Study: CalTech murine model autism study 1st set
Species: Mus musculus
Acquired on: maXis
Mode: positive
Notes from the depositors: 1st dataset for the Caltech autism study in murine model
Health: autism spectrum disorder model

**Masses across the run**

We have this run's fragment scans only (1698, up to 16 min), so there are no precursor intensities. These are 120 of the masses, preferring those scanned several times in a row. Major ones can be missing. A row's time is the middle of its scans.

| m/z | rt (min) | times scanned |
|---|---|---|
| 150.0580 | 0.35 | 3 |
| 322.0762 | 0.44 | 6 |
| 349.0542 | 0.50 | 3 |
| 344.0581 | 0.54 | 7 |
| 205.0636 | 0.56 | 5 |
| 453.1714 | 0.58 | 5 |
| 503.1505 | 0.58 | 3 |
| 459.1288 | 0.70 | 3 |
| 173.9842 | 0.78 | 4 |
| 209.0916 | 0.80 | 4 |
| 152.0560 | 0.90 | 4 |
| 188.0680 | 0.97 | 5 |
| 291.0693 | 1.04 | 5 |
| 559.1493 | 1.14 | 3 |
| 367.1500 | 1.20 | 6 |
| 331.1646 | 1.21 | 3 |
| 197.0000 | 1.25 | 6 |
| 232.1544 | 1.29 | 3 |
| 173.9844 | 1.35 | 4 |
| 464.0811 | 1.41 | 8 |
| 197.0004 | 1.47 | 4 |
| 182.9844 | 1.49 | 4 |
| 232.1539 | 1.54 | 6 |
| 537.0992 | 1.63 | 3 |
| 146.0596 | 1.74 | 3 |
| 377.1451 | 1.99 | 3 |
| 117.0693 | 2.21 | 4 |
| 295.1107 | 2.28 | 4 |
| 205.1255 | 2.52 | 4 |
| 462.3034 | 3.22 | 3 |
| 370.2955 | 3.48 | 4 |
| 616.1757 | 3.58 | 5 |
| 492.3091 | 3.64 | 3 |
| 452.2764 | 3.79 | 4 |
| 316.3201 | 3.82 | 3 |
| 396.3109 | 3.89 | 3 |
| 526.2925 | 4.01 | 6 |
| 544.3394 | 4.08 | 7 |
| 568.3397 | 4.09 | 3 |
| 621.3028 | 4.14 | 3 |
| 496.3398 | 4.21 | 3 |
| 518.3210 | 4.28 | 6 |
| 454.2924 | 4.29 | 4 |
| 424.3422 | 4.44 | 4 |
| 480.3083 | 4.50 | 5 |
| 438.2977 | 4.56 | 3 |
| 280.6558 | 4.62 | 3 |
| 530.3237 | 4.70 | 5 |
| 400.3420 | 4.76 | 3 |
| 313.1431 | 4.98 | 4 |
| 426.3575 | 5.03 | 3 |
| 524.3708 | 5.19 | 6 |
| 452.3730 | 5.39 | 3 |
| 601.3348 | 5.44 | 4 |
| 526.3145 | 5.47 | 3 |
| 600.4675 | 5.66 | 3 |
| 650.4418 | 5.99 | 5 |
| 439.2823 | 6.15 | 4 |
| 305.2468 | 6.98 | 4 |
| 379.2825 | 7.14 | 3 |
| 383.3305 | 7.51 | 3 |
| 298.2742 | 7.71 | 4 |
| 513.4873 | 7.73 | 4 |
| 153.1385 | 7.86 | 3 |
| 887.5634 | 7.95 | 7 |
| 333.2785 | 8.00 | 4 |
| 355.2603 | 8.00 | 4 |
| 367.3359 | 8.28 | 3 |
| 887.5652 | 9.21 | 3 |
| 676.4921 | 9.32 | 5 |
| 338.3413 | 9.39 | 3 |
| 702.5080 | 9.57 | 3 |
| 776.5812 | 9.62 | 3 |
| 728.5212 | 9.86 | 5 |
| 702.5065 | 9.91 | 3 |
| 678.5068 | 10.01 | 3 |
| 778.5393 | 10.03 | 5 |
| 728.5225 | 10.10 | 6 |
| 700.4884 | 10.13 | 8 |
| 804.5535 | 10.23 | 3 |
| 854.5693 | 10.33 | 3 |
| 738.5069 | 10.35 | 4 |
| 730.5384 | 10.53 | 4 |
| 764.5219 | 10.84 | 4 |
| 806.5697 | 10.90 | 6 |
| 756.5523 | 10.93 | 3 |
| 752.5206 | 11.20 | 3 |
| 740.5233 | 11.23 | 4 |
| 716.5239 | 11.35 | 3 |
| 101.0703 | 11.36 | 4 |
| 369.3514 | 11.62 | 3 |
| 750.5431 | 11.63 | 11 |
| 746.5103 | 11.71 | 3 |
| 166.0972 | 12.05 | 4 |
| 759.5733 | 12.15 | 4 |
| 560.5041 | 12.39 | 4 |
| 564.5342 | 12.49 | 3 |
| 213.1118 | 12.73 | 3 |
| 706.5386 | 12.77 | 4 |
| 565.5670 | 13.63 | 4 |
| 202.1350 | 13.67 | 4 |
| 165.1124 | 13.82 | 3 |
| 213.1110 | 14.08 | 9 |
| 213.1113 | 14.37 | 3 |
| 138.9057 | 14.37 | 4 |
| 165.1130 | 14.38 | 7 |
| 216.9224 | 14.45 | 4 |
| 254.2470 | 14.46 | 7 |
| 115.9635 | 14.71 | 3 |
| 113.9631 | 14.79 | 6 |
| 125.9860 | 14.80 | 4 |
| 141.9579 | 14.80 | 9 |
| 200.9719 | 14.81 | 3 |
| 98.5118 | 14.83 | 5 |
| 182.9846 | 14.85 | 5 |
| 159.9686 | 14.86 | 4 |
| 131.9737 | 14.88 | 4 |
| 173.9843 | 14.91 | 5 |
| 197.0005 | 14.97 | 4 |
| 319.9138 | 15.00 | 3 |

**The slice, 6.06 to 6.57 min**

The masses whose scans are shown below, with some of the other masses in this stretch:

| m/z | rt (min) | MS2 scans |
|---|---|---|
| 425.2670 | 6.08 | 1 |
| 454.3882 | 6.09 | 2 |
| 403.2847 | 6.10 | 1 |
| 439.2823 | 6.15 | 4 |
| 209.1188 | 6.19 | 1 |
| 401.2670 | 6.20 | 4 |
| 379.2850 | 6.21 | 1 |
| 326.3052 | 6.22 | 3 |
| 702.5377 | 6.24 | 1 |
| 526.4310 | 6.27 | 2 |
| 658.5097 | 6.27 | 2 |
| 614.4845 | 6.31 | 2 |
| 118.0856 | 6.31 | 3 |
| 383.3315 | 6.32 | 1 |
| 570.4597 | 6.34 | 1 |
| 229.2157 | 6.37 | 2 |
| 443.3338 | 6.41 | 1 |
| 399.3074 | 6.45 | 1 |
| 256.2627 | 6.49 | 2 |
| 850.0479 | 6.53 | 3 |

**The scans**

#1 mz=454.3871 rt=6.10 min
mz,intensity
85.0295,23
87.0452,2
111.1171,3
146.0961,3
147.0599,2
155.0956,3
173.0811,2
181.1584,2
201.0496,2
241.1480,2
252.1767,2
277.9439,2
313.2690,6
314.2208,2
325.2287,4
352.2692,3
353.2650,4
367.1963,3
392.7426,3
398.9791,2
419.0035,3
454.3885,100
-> Best ion formula, uncertain: C27H52NO4+. A better scan would help confirm this.

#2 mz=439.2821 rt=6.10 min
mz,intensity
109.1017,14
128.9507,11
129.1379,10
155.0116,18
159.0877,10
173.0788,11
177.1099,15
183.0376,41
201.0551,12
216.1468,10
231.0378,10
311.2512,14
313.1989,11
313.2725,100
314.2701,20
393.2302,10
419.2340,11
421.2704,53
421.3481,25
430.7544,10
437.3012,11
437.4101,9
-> C21H44O7P+; most likely C21H43O7P as [M+H]+. No structure assigned.

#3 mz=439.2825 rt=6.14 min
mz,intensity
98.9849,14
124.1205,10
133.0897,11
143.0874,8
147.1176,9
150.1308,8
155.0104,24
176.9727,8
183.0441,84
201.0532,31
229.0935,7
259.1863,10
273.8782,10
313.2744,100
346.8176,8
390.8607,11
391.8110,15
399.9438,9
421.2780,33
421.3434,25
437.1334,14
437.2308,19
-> Best ion formula, uncertain: C21H44O7P+.

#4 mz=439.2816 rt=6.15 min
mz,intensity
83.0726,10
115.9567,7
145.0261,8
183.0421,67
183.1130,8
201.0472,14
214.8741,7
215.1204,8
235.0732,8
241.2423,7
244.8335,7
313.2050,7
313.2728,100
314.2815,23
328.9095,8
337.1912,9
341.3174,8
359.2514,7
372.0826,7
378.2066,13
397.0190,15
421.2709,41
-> Best ion formula, uncertain: C21H44O7P+. Estimated probability 0.58. Class: Glycerophospholipids.
Assigned peaks:
145.0261: C2H10O5P+
183.0421: C5H12O5P+
235.0732: C9H16O5P+
313.2728: C19H37O3+ (loss of C2H7O4P)
337.1912: C19H30O3P+
421.2709: C21H42O6P+ (loss of H2O)
Structure candidates for C21H43O7P [M+H]+, most likely first:
39% CCCCCCCCCCCCCCCC(=O)OCC(O)COP(=O)(O)OCC
6% CCCCCCCCCCCCCCCC(=O)OCC(O)COP(=O)(OC)OC
55% something else

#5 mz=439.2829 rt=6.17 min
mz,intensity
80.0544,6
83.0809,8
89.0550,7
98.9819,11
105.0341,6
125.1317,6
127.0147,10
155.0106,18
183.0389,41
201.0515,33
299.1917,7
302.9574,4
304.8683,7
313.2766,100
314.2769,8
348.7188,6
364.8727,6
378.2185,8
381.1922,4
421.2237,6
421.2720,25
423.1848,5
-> Ion formula C21H44O7P+; adduct and structure open. A better scan would help confirm this.

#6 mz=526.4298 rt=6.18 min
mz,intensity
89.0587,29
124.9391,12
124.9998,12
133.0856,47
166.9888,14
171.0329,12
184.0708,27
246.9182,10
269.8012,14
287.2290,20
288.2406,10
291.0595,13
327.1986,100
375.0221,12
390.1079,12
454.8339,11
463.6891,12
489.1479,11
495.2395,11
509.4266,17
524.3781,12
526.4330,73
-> Fragments with one fitting formula: 133.0856 C6H13O3+, 89.0587 C4H9O2+.

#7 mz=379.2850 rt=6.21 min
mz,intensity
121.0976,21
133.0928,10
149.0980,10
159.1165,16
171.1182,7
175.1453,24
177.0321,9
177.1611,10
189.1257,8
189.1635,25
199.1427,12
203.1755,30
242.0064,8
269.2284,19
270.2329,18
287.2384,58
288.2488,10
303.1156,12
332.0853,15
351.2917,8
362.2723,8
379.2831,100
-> Best ion formula, uncertain: C23H39O4+.

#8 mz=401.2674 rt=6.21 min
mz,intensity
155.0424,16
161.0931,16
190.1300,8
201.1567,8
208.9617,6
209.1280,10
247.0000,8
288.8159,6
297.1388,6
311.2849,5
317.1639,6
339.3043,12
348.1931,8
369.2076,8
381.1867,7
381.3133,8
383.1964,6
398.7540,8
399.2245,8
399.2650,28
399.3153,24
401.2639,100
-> Best ion formula, uncertain: C23H38NaO4+. Another ion of the same compound would help confirm this.

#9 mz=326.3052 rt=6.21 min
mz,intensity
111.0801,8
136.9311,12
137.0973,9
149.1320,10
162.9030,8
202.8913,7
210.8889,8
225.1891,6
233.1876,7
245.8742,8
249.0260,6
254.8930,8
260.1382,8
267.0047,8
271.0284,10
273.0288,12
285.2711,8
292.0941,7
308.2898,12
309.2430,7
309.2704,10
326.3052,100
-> Best ion formula, uncertain: C20H40NO2+.

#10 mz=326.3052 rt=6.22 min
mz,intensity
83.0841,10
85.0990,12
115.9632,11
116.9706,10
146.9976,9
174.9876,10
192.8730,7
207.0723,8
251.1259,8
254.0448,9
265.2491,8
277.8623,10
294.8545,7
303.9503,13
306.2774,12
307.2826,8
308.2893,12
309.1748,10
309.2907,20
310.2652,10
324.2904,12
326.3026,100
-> Ion formula C20H40NO2+; adduct and structure open.

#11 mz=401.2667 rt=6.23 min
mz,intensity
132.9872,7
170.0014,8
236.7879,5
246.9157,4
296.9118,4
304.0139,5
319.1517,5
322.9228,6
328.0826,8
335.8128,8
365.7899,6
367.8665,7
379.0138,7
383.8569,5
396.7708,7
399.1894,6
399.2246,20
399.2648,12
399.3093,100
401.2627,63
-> Best ion formula, uncertain: C23H38NaO4+. Another ion of the same compound would help confirm this. Much of the strong signal is not assigned to this ion.

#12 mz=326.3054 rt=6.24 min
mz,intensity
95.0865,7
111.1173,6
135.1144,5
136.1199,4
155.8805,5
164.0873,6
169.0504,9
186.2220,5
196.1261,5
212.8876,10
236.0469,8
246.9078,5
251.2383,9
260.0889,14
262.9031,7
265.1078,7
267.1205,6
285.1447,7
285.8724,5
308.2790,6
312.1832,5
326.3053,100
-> Ion formula C20H40NO2+; adduct and structure open.

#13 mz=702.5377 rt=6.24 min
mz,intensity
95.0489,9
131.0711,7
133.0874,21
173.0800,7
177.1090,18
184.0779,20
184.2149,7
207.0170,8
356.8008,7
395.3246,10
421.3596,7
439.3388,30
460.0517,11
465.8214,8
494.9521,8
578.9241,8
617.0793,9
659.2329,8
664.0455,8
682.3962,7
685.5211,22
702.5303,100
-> Fragments with one fitting formula: 95.0489 C6H7O+.

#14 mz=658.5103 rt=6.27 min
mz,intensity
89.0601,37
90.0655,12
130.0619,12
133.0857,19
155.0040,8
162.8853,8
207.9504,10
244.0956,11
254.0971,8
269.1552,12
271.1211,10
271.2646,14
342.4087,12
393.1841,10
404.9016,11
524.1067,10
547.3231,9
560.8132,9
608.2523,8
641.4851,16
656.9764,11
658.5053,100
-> Best ion formula, uncertain: C33H72NO11+.

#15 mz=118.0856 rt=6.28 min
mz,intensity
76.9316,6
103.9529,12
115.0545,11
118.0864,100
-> Ion formula C5H12NO2+; adduct and structure open. A better scan would help confirm this.

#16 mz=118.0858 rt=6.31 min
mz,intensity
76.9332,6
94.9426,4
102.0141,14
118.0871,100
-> Best ion formula, uncertain: C5H12NO2+.

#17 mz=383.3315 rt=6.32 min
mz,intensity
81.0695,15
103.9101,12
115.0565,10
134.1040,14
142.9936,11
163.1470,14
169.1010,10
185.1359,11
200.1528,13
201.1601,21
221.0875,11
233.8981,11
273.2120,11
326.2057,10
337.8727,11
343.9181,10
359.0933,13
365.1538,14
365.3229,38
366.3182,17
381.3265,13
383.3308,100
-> Fragments with one fitting formula: 169.1010 C13H13+, 163.1470 C12H19+, 81.0695 C6H9+.

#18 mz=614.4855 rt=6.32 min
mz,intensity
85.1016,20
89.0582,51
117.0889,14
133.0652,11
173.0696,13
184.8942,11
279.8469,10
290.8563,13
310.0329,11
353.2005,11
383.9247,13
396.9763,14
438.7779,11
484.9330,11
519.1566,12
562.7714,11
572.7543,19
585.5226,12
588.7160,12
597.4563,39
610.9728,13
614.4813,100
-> Best ion formula, uncertain: C31H68NO10+. A better scan would help confirm this. Much of the strong signal is not assigned to this ion.

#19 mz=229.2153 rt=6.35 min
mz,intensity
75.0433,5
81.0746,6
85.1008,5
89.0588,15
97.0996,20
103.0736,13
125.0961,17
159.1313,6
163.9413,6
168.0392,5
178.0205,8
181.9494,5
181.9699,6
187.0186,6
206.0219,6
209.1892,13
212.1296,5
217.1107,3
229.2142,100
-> Ion formula C14H29O2+; adduct and structure open. A better scan would help confirm this.

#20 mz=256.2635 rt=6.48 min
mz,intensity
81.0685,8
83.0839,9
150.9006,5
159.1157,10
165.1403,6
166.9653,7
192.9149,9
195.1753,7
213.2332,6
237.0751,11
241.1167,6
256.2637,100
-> Best ion formula, uncertain: C16H34NO+. A better scan would help confirm this.

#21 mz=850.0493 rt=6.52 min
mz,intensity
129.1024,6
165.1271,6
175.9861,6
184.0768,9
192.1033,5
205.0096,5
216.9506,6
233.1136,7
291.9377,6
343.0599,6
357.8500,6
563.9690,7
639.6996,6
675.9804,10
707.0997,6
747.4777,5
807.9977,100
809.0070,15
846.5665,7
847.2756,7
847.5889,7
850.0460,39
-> Fragments with one fitting formula: 165.1271 C11H17O+, 129.1024 C6H13N2O+.

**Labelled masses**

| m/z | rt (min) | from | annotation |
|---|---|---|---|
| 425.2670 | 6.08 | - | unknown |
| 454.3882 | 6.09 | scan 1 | tentatively C27H52NO4+ |
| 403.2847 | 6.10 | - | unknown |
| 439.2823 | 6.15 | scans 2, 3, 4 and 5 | probably C21H43O7P [M+H]+ |
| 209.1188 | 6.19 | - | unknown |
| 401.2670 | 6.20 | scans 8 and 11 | tentatively C23H38NaO4+ |
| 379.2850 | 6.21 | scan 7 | tentatively C23H39O4+ |
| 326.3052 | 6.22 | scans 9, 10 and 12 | tentatively C20H40NO2+ |
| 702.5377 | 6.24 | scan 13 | unknown |
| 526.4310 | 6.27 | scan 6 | unknown |
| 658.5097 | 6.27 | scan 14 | tentatively C33H72NO11+ |
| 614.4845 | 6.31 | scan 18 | tentatively C31H68NO10+ (the spectrum may be mixed) |
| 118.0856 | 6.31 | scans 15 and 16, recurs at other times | probably C5H12NO2+ (perhaps background, or a peak's tail) |
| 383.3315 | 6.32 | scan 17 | unknown |
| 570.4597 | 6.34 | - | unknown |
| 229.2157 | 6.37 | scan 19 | probably C14H29O2+ |
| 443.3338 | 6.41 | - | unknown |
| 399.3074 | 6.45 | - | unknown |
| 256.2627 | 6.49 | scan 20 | tentatively C16H34NO+ |
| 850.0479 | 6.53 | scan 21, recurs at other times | unknown (perhaps background, or a peak's tail) |